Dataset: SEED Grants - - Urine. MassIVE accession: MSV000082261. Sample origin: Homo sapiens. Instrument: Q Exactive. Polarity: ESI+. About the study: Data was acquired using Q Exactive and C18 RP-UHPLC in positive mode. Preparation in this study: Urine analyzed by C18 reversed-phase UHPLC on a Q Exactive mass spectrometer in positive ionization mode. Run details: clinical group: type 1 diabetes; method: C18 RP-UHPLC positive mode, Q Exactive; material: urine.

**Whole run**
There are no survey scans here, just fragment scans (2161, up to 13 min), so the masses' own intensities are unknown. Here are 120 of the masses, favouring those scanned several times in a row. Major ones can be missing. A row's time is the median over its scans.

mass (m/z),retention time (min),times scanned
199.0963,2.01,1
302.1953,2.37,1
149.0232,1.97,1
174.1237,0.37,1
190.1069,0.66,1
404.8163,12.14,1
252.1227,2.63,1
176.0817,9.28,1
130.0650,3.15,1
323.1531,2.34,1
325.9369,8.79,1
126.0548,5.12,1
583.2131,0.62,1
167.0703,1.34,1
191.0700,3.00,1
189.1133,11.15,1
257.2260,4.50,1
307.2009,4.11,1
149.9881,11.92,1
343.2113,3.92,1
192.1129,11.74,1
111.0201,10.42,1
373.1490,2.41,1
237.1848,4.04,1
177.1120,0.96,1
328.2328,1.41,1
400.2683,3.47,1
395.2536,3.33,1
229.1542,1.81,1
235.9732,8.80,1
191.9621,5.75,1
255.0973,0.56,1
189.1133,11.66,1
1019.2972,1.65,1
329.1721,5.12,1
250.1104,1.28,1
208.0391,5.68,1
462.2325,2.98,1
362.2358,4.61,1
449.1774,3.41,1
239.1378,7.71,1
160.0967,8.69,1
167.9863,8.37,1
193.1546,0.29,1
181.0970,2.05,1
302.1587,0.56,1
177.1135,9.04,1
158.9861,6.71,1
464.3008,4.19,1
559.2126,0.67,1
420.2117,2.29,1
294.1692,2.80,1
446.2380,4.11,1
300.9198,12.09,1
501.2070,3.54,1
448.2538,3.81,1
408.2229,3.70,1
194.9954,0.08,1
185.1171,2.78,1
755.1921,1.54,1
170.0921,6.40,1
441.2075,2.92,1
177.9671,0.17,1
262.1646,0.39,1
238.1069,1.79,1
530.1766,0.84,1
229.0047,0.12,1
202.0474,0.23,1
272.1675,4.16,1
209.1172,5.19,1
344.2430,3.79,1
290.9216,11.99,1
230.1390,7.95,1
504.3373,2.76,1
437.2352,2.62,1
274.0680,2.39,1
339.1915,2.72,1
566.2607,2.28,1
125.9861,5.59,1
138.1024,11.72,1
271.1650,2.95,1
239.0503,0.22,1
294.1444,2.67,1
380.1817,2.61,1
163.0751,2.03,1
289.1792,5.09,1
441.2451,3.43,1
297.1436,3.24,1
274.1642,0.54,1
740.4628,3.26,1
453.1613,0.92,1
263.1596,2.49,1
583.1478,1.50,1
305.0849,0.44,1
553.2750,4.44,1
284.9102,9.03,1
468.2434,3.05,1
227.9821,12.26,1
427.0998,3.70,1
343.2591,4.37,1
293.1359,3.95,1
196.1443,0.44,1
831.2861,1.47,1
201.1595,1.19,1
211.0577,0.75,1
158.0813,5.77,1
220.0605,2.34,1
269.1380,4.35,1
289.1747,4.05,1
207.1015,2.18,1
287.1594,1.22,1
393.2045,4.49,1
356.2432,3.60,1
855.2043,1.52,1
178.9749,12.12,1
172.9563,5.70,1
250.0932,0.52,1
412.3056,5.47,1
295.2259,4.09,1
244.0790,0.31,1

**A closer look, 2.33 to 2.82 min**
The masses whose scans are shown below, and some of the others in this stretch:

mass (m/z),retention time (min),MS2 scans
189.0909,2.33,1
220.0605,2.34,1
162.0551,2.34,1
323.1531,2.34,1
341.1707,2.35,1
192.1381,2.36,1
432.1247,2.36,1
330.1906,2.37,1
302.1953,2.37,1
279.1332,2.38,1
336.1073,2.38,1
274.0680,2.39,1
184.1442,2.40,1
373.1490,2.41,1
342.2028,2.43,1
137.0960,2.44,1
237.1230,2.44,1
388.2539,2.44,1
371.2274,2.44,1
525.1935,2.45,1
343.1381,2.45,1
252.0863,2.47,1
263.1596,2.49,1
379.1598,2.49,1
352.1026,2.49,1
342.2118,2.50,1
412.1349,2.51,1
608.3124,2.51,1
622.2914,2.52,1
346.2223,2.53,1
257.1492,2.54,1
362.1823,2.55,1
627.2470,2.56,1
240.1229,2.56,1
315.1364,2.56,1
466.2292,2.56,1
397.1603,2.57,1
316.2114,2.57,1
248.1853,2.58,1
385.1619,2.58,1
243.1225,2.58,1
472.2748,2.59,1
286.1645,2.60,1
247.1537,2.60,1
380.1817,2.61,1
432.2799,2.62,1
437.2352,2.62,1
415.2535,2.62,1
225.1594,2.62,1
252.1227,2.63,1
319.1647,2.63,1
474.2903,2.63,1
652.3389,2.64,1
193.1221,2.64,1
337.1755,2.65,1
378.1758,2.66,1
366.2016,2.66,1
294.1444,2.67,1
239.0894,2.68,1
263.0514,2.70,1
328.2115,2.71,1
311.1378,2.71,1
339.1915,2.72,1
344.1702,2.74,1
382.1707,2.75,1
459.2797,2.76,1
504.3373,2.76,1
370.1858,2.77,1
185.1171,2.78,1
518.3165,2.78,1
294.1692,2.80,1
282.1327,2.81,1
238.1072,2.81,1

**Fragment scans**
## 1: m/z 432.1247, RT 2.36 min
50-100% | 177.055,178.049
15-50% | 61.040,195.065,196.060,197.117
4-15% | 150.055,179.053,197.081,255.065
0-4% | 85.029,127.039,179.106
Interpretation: Candidate ion formulas, none certain: C16H22N3O11+ 0.77. The first would be C16H21N3O11 as [M+H]+. Assuming C16H22N3O11+: peaks explained: 255.065 C15H11O4+, 197.117 C11H17O3+, 197.081 C10H13O4+, 196.060 C9H10NO4+, 195.065 C10H11O4+, 178.049 C9H8NO3+, 177.055 C10H9O3+, 150.055 C8H8NO2+.

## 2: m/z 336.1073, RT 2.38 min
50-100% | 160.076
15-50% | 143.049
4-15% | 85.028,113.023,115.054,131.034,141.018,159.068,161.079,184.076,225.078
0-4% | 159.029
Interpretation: Ion C16H18NO7+, likely [M+H]+ of C16H17NO7; structure open. Class: Organooxygen compounds.
Peak assignments: 85.028 C4H5O2+ | 113.023 C5H5O3+ | 115.054 C9H7+ | 131.034 C5H7O4+ | 141.018 C6H5O4+ | 143.049 C10H7O+ | 160.076 C10H10NO+ | 184.076 C12H10NO+

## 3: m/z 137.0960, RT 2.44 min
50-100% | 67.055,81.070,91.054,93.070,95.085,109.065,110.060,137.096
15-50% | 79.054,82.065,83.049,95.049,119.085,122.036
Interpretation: Composition C9H13O+; not identified further.
Peak assignments: 67.055 C5H7+ loss of C4H6O | 79.054 C6H7+ loss of C3H6O | 81.070 C6H9+ loss of C3H4O | 83.049 C5H7O+ loss of C4H6 | 91.054 C7H7+ loss of C2H6O | 93.070 C7H9+ loss of C2H4O | 95.049 C6H7O+ loss of C3H6 | 95.085 C7H11+ loss of C2H2O | 109.065 C7H9O+ loss of C2H4 | 119.085 C9H11+ loss of H2O | 137.096 C9H13O+ precursor

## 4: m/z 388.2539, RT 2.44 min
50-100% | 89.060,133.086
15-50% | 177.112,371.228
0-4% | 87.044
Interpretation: Octaethylene glycol, OCCOCCOCCOCCOCCOCCOCCOCCO; C16H34O9, [M+NH4]+. No standard was run. Class: Organooxygen compounds.
Ranked candidates for C16H34O9 [M+NH4]+: Octaethylene glycol, OCCOCCOCCOCCOCCOCCOCCOCCO 90% | other 10%
Peak assignments: 89.060 C4H9O2+ (piece *CCOCCO) | 133.086 C6H13O3+ (piece *CCOCCOCCO) | 177.112 C8H17O4+ (piece *CCOCCOCCOCCO) | 371.228 C16H35O9+ loss of NH3

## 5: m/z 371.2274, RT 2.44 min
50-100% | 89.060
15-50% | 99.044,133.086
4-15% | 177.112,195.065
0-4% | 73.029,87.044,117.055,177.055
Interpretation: Elutes with scan 4, and together they fit one molecule, C16H34O9, as [M+NH4]+ there and [M+H]+ here. So this ion is probably C16H35O9+.
Peak assignments: 89.060 C4H9O2+ | 99.044 C5H7O2+ | 133.086 C6H13O3+ | 177.112 C8H17O4+ | 195.065 C10H11O4+

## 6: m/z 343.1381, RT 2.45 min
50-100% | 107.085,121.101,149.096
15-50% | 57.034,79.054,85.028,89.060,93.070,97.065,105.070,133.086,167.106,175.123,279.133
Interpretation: Composition C16H23O8+; not identified further.
Peak assignments: 57.034 C3H5O+ | 79.054 C6H7+ | 85.028 C4H5O2+ | 89.060 C4H9O2+ | 93.070 C7H9+ | 97.065 C6H9O+ | 105.070 C8H9+ | 107.085 C8H11+ | 121.101 C9H13+ | 133.086 C6H13O3+ | 149.096 C10H13O+ | 167.106 C10H15O2+

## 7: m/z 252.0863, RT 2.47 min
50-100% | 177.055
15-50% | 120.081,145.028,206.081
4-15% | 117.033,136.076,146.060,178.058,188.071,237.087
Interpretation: [M+H]+ of C12H13NO5; a weak lead is N-feruloylglycine, COc1cc(C=CC(=O)NCC(=O)O)ccc1O or something close to it.
Ranked candidates for C12H13NO5 [M+H]+: N-feruloylglycine, COc1cc(C=CC(=O)NCC(=O)O)ccc1O 29% | other 71%
Peak assignments: 117.033 C8H5O+ | 120.081 C8H10N+ | 136.076 C8H10NO+ | 145.028 C9H5O2+ | 146.060 C9H8NO+ | 177.055 C10H9O3+ loss of C2H5NO2 | 188.071 C11H10NO2+ loss of CH2O2 + H2O | 206.081 C11H12NO3+ loss of CH2O2

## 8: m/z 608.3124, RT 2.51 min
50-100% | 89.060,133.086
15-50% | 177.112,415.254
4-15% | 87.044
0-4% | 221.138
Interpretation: Ion C24H50NO16+, likely [M+NH4]+ of C24H46O16; structure open. Class: Organooxygen compounds.
Ranked candidates for C24H46O16 [M+NH4]+: O=C(O)C1OC(OCCOCCOCCOCCOCCOCCOCCOCCOCCO)C(O)C(O)C1O (in silico) 12% | other 88%
Peak assignments: 87.044 C4H7O2+ | 89.060 C4H9O2+ | 133.086 C6H13O3+ | 177.112 C8H17O4+ | 415.254 C18H39O10+

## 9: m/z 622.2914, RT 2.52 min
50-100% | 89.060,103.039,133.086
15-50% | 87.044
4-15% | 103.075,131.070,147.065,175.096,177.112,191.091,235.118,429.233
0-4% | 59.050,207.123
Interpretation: Ion C24H48NO17+, likely [M+NH4]+ of C24H44O17; structure open. Class: Organooxygen compounds.
Ranked candidates for C24H44O17 [M+NH4]+: O=C(COCCOCCOCCOCCOCCOCCOCCOCCO)OC1OC(C(=O)O)C(O)C(O)C1O (in silico) 14% | other 86%
Peak assignments: 87.044 C4H7O2+ | 89.060 C4H9O2+ | 103.039 C4H7O3+ | 103.075 C5H11O2+ | 131.070 C6H11O3+ | 133.086 C6H13O3+ | 147.065 C6H11O4+ | 175.096 C8H15O4+ | 177.112 C8H17O4+ | 191.091 C8H15O5+ | 235.118 C10H19O6+ | 429.233 C18H37O11+

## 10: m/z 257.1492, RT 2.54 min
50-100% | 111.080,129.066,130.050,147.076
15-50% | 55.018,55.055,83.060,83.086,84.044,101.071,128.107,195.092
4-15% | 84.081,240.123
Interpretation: Ion C12H21N2O4+, likely [M+H]+ of C12H20N2O4; structure open. Class: Carboxylic acids and derivatives.
Ranked candidates for C12H20N2O4 [M+H]+: N(2)-[(2E)-3-methylhex-2-enoyl]-glutamine, CCCC(C)=CC(=O)NC(CCC(N)=O)C(=O)O 17% | 5-amino-2-(hept-2-enoylamino)-5-oxopentanoic acid, CCCCC=CC(=O)NC(CCC(N)=O)C(=O)O (in silico) 6% | other 77%
Peak assignments: 55.018 C3H3O+ | 55.055 C4H7+ | 83.060 C4H7N2+ | 83.086 C6H11+ | 84.044 C4H6NO+ | 84.081 C5H10N+ | 101.071 C4H9N2O+ | 111.080 C7H11O+ | 128.107 C7H14NO+ | 129.066 C5H9N2O2+ | 130.050 C5H8NO3+ | 147.076 C5H11N2O3+ | 240.123 C12H18NO4+ loss of NH3

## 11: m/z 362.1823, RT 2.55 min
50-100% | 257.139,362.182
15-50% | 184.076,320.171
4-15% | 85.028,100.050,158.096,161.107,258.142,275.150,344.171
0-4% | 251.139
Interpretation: Formula C17H23N5O4 ([M+H]+), rings plus double bonds: 9. No structure assigned.
Peak assignments: 85.028 C4H5O2+ | 100.050 C3H6N3O+ | 158.096 C11H12N+ | 161.107 C10H13N2+ | 184.076 C12H10NO+ | 257.139 C14H17N4O+ | 275.150 C14H19N4O2+ loss of C3H5NO2 | 320.171 C15H22N5O3+ loss of C2H2O | 344.171 C17H22N5O3+ loss of H2O | 362.182 C17H24N5O4+ precursor

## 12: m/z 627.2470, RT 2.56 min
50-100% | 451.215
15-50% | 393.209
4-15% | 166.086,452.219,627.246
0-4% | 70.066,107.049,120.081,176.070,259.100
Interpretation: Appears at about the same time as scan 9, and together they fit one molecule, C24H44O17, as [M+NH4]+ there and [M+Na]+ here. That would make the ion C24H44NaO17+.
Peak assignments: 393.209 C16H34NaO9+ | 451.215 C18H36NaO11+ | 627.246 C24H44NaO17+ precursor

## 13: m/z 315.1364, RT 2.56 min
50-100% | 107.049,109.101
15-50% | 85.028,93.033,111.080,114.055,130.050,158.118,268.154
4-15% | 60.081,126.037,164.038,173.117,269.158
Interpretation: By mass alone: 173.117 C9H17O3+, 158.118 C8H16NO2+, 130.050 C5H8NO3+, 114.055 C5H8NO2+, 111.080 C7H11O+, 109.101 C8H13+, 107.049 C7H7O+, 93.033 C6H5O+, 85.028 C4H5O2+, 60.081 C3H10N+. Often a marker: 85.028 (the acylcarnitine marker); isomers are possible. Candidate ion formulas, none certain: C14H23N2O4S+ 0.17.

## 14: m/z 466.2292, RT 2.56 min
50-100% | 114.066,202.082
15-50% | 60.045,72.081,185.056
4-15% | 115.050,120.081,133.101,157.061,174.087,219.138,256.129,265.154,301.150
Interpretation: Ion C21H32N5O7+, likely [M+H]+ of C21H31N5O7; structure open. Class: Polypeptides.
Ranked candidates for C21H31N5O7 [M+H]+: CC(C)C(NC(=O)C(CC(N)=O)NC(=O)C(N)CO)C(=O)NC(Cc1ccccc1)C(=O)O (in silico) 22% | other 78%
Peak assignments: 60.045 C2H6NO+ | 72.081 C4H10N+ | 114.066 C4H8N3O+ | 115.050 C4H7N2O2+ | 120.081 C8H10N+ | 133.101 C10H13+ | 157.061 C6H9N2O3+ | 174.087 C6H12N3O3+ | 185.056 C7H9N2O4+ | 202.082 C7H12N3O4+ | 219.138 C14H19O2+ | 256.129 C11H18N3O4+ | 265.154 C14H21N2O3+ | 301.150 C12H21N4O5+

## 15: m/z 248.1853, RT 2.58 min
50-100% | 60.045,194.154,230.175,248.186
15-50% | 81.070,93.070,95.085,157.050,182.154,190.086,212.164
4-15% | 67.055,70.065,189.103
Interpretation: Ion C12H26NO4+, likely [M+H]+ of C12H25NO4; structure open.
Peak assignments: 60.045 C2H6NO+ | 67.055 C5H7+ | 70.065 C4H8N+ | 81.070 C6H9+ | 93.070 C7H9+ | 95.085 C7H11+ | 182.154 C11H20NO+ | 194.154 C12H20NO+ loss of 3 H2O | 212.164 C12H22NO2+ loss of 2 H2O | 230.175 C12H24NO3+ loss of H2O | 248.186 C12H26NO4+ precursor

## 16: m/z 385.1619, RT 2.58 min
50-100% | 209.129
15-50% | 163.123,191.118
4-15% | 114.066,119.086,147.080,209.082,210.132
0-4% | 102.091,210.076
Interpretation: By mass alone: 163.123 C10H15N2+, 119.086 C9H11+, 114.066 C4H8N3O+. Candidate ion formulas, none certain: C18H21N6O4+ 0.45.

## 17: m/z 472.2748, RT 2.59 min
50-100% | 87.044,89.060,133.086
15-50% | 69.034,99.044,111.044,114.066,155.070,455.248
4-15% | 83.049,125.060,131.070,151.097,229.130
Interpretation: Ion C20H42NO11+, likely [M+NH4]+ of C20H38O11; structure open.
Ranked candidates for C20H38O11 [M+NH4]+: OCCOCCOCCOCCOC1COC2C(OCCOCCOCCO)COC12 (in silico) 12% | OCCOCCOCCOCCOC=COC=COCCOCCOCCOCCO (in silico) 3% | other 85%
Peak assignments: 69.034 C4H5O+ | 83.049 C5H7O+ | 87.044 C4H7O2+ | 89.060 C4H9O2+ | 99.044 C5H7O2+ | 111.044 C6H7O2+ | 125.060 C7H9O2+ | 131.070 C6H11O3+ | 133.086 C6H13O3+ | 151.097 C6H15O4+ | 155.070 C8H11O3+ | 455.248 C20H39O11+ loss of NH3

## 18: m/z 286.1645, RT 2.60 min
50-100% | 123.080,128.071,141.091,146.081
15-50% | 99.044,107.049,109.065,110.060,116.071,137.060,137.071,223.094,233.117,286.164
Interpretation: Ion C14H24NO5+, likely [M+H]+ of C14H23NO5; structure open.
Ranked candidates for C14H23NO5 [M+H]+: CC1CCC(CCC(=O)N2CCC(O)(C(=O)O)CC2)O1 14% | 2-[4-[3-(oxan-2-yl)propanoyl]morpholin-2-yl]acetic acid, O=C(O)CC1CN(C(=O)CCC2CCCCO2)CCO1 4% | other 82%
Peak assignments: 99.044 C5H7O2+ | 107.049 C7H7O+ | 109.065 C7H9O+ | 110.060 C6H8NO+ | 116.071 C5H10NO2+ | 123.080 C8H11O+ | 128.071 C6H10NO2+ | 137.060 C8H9O2+ | 141.091 C8H13O2+ | 146.081 C6H12NO3+ | 233.117 C14H17O3+ loss of 2 H2O + NH3 | 286.164 C14H24NO5+ precursor

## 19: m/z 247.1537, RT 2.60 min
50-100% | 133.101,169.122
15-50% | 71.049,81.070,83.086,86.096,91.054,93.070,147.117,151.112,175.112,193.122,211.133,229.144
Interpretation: Ion C12H23O5+; neutral C12H22O5, RDBE 2; structure open.
Peak assignments: 71.049 C4H7O+ | 81.070 C6H9+ | 83.086 C6H11+ | 91.054 C7H7+ | 93.070 C7H9+ | 133.101 C10H13+ | 147.117 C11H15+ | 151.112 C10H15O+ | 169.122 C10H17O2+ loss of C2H6O3 | 175.112 C12H15O+ | 193.122 C12H17O2+ loss of 3 H2O | 211.133 C12H19O3+ loss of 2 H2O | 229.144 C12H21O4+ loss of H2O

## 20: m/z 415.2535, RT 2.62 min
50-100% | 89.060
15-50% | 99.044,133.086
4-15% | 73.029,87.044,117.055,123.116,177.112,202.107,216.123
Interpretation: Nonaethylene glycol, OCCOCCOCCOCCOCCOCCOCCOCCOCCO; C18H38O10, [M+H]+. No standard was run. Class: Organooxygen compounds.
Ranked candidates for C18H38O10 [M+H]+: Nonaethylene glycol, OCCOCCOCCOCCOCCOCCOCCOCCOCCO 92% | other 8%
Peak assignments: 73.029 C3H5O2+ | 87.044 C4H7O2+ | 89.060 C4H9O2+ (piece *CCOCCO) | 99.044 C5H7O2+ | 117.055 C5H9O3+ | 123.116 C9H15+ | 133.086 C6H13O3+ (piece *CCOCCOCCO) | 177.112 C8H17O4+ (piece *CCOCCOCCOCCO)

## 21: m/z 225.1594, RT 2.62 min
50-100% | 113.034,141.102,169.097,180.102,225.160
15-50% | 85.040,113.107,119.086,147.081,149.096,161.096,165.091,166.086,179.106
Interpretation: Ion C12H21N2O2+, likely [M+H]+ of C12H20N2O2; structure open.
Peak assignments: 85.040 C3H5N2O+ | 113.034 C4H5N2O2+ | 113.107 C6H13N2+ | 119.086 C9H11+ | 141.102 C7H13N2O+ loss of C5H8O | 147.081 C10H11O+ | 149.096 C10H13O+ loss of C2H8N2O | 161.096 C11H13O+ | 165.091 C10H13O2+ loss of C2H8N2 | 166.086 C9H12NO2+ loss of C3H9N | 169.097 C8H13N2O2+ loss of C4H8 | 179.106 C11H15O2+ loss of CH6N2 | 180.102 C10H14NO2+ loss of C2H7N | 225.160 C12H21N2O2+ precursor

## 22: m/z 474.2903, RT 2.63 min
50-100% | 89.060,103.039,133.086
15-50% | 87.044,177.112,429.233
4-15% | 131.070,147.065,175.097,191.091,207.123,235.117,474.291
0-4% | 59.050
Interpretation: Ion C20H44NO11+, likely [M+NH4]+ of C20H40O11; structure open.
Ranked candidates for C20H40O11 [M+NH4]+: CCOC(=O)COCCOCCOCCOCCOCCOCCOCCOCCO (in silico) 19% | other 81%
Peak assignments: 87.044 C4H7O2+ | 89.060 C4H9O2+ | 103.039 C4H7O3+ | 131.070 C6H11O3+ | 133.086 C6H13O3+ | 147.065 C6H11O4+ | 175.097 C8H15O4+ | 177.112 C8H17O4+ | 191.091 C8H15O5+ | 207.123 C9H19O5+ | 235.117 C10H19O6+ | 429.233 C18H37O11+ loss of C2H7N | 474.291 C20H44NO11+ precursor

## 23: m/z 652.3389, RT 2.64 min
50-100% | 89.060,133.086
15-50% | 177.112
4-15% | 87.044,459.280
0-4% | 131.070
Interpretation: Ion C26H54NO17+, likely [M+NH4]+ of C26H50O17; structure open. Class: Organooxygen compounds.
Ranked candidates for C26H50O17 [M+NH4]+: O=C(O)C1OC(OCCOCCOCCOCCOCCOCCOCCOCCOCCOCCO)C(O)C(O)C1O (in silico) 15% | other 85%
Peak assignments: 87.044 C4H7O2+ | 89.060 C4H9O2+ | 133.086 C6H13O3+ | 177.112 C8H17O4+ | 459.280 C20H43O11+

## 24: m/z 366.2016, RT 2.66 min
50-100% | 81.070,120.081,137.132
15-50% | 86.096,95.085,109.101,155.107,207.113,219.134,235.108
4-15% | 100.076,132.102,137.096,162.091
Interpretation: Ion C18H28N3O5+, likely [M+H]+ of C18H27N3O5; structure open. This scan alone may not settle the call.
Ranked candidates for C18H27N3O5 [M+H]+: Leu-Ser-Phe, CC(C)CC(N)C(=O)NC(CO)C(=O)NC(Cc1ccccc1)C(=O)O 23% | Ile-Ser-Phe, CCC(C)C(N)C(=O)NC(CO)C(=O)NC(Cc1ccccc1)C(=O)O 7% | other 70%
Peak assignments: 81.070 C6H9+ | 86.096 C5H12N+ | 95.085 C7H11+ | 100.076 C5H10NO+ | 109.101 C8H13+ | 120.081 C8H10N+ | 132.102 C6H14NO2+ | 137.096 C9H13O+ | 137.132 C10H17+ | 155.107 C9H15O2+ | 162.091 C10H12NO+ | 207.113 C11H15N2O2+ | 219.134 C9H19N2O4+ | 235.108 C12H15N2O3+

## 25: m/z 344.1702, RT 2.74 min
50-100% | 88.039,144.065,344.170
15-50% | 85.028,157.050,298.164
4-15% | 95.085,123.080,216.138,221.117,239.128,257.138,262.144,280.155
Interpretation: Ion C16H26NO7+, likely [M+H]+ of C16H25NO7; structure open. Class: Carboxylic acids and derivatives.
Peak assignments: 85.028 C4H5O2+ | 88.039 C3H6NO2+ | 95.085 C7H11+ | 123.080 C8H11O+ | 144.065 C6H10NO3+ | 157.050 C7H9O4+ | 216.138 C14H18NO+ | 221.117 C13H17O3+ | 239.128 C13H19O4+ | 257.138 C13H21O5+ loss of C3H5NO2 | 262.144 C15H20NO3+ | 280.155 C15H22NO4+ loss of CH2O2 + H2O | 298.164 C15H24NO5+ loss of CH2O2 | 344.170 C16H26NO7+ precursor

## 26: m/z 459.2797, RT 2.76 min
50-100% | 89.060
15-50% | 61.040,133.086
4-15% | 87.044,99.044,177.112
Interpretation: decaethylene glycol, OCCOCCOCCOCCOCCOCCOCCOCCOCCOCCO; C20H42O11, [M+H]+. No standard was run. Class: Organooxygen compounds.
Ranked candidates for C20H42O11 [M+H]+: decaethylene glycol, OCCOCCOCCOCCOCCOCCOCCOCCOCCOCCO 90% | other 10%
Peak assignments: 87.044 C4H7O2+ | 89.060 C4H9O2+ (piece *CCOCCO) | 99.044 C5H7O2+ | 133.086 C6H13O3+ (piece *CCOCCOCCO) | 177.112 C8H17O4+ (piece *CCOCCOCCOCCO)

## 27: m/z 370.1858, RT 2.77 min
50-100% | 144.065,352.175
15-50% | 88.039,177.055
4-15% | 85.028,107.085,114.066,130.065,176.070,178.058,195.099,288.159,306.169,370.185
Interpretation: Ion C18H28NO7+, likely [M+H]+ of C18H27NO7; structure open.
Peak assignments: 85.028 C4H5O2+ | 88.039 C3H6NO2+ | 107.085 C8H11+ | 130.065 C9H8N+ | 144.065 C6H10NO3+ | 176.070 C10H10NO2+ | 177.055 C10H9O3+ | 288.159 C17H22NO3+ | 306.169 C17H24NO4+ loss of CH2O2 + H2O | 352.175 C18H26NO6+ loss of H2O | 370.185 C18H28NO7+ precursor

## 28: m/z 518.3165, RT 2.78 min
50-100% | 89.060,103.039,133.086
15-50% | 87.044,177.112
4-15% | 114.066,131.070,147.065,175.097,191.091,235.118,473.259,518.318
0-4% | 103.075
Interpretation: Ion C22H48NO12+, likely [M+NH4]+ of C22H44O12; structure open. Class: Carboxylic acids and derivatives.
Ranked candidates for C22H44O12 [M+NH4]+: CCOC(=O)COCCOCCOCCOCCOCCOCCOCCOCCOCCO (in silico) 20% | COC(=O)CCOCCOCCOCCOCCOCCOCCOCCOCCOCCO 3% | other 77%
Peak assignments: 87.044 C4H7O2+ | 89.060 C4H9O2+ | 103.039 C4H7O3+ | 131.070 C6H11O3+ | 133.086 C6H13O3+ | 147.065 C6H11O4+ | 175.097 C8H15O4+ | 177.112 C8H17O4+ | 191.091 C8H15O5+ | 235.118 C10H19O6+ | 473.259 C20H41O12+ loss of C2H7N | 518.318 C22H48NO12+ precursor

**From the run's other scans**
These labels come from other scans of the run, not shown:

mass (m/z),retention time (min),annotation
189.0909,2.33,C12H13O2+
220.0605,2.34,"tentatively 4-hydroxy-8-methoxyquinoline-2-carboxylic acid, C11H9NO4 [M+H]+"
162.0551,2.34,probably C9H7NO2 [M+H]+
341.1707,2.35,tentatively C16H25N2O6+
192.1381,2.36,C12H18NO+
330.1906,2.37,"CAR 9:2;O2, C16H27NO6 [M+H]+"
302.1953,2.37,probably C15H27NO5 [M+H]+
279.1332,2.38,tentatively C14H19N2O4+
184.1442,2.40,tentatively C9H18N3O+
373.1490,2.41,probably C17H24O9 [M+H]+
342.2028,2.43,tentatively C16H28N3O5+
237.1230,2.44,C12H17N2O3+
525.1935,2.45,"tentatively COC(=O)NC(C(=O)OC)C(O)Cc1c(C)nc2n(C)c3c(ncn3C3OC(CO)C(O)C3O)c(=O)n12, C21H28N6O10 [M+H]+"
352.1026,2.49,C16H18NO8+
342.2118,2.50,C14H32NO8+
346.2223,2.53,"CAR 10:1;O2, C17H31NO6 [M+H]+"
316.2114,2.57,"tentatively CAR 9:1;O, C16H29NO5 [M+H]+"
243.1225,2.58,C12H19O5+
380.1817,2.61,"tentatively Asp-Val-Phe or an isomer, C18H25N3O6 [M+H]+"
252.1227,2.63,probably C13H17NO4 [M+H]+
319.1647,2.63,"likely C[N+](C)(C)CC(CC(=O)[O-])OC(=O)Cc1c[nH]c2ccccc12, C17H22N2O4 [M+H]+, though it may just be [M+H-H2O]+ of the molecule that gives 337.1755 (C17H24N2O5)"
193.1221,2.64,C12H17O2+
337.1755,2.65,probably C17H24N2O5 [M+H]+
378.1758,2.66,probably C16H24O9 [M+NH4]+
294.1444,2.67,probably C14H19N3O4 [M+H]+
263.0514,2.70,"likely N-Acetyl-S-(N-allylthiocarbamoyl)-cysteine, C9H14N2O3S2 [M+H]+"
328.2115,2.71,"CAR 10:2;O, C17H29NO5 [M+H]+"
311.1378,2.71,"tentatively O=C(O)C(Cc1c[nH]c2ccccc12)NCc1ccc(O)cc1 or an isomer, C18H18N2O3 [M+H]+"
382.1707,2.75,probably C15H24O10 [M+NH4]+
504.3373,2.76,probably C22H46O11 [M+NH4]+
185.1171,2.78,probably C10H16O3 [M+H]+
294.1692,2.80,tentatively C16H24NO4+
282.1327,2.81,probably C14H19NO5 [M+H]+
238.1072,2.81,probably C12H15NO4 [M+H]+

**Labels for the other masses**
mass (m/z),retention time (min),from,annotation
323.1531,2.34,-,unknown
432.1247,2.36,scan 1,unknown
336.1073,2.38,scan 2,probably C16H17NO7 [M+H]+
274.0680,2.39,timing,probably [M+Na]+ of the molecule that gives 252.0863 (tentatively N-feruloylglycine or an isomer)
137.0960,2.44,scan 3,C9H13O+
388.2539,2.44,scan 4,"Octaethylene glycol, C16H34O9 [M+NH4]+, usually a lab contaminant"
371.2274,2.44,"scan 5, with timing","probably [M+H]+ of the molecule that gives 388.2539 (Octaethylene glycol), usually a lab contaminant"
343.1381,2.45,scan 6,C16H23O8+
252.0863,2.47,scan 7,"tentatively N-feruloylglycine or an isomer, C12H13NO5 [M+H]+"
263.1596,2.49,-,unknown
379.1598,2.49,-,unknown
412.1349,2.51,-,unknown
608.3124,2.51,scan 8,probably C24H46O16 [M+NH4]+
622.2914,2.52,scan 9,probably C24H44O17 [M+NH4]+
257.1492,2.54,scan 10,probably C12H20N2O4 [M+H]+
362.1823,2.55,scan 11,probably C17H23N5O4 [M+H]+
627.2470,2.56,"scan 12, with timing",probably [M+Na]+ of the molecule that gives 622.2914 (C24H44O17)
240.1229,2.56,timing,probably [M+H-NH3]+ of the molecule that gives 257.1492 (C12H20N2O4)
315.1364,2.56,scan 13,unknown
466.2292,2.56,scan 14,probably C21H31N5O7 [M+H]+
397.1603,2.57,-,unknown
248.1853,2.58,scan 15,probably C12H25NO4 [M+H]+
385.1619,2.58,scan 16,unknown
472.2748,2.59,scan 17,probably C20H38O11 [M+NH4]+
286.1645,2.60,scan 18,probably C14H23NO5 [M+H]+
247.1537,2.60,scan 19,C12H23O5+
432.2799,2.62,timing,"probably [M+NH4]+ of the molecule that gives 415.2535 (Nonaethylene glycol), usually a lab contaminant"
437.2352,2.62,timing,"probably [M+Na]+ of the molecule that gives 415.2535 (Nonaethylene glycol), usually a lab contaminant"
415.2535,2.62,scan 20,"Nonaethylene glycol, C18H38O10 [M+H]+, usually a lab contaminant"
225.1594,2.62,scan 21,probably C12H20N2O2 [M+H]+
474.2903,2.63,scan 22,probably C20H40O11 [M+NH4]+
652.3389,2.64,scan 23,probably C26H50O17 [M+NH4]+
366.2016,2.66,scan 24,probably C18H27N3O5 [M+H]+
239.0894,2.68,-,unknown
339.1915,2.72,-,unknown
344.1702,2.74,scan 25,probably C16H25NO7 [M+H]+
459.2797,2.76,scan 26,"decaethylene glycol, C20H42O11 [M+H]+, usually a lab contaminant"
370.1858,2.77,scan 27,probably C18H27NO7 [M+H]+
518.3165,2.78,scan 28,probably C22H44O12 [M+NH4]+

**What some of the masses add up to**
- At 2.44 min, 2 masses probably come from one molecule, Octaethylene glycol (C16H34O9), usually a lab contaminant: 388.2539 [M+NH4]+ and 371.2274 [M+H]+.
- At 2.47 min, 2 masses probably come from one molecule, tentatively N-feruloylglycine or an isomer (C12H13NO5): 252.0863 [M+H]+ and 274.0680 [M+Na]+.
- At 2.52 min, 2 masses probably come from one molecule, C24H44O17: 622.2914 [M+NH4]+ and 627.2470 [M+Na]+.
- At 2.54 min, 2 masses probably come from one molecule, C12H20N2O4: 257.1492 [M+H]+ and 240.1229 [M+H-NH3]+.
- At 2.62 min, 3 masses probably come from one molecule, Nonaethylene glycol (C18H38O10), usually a lab contaminant: 415.2535 [M+H]+, 437.2352 [M+Na]+ and 432.2799 [M+NH4]+.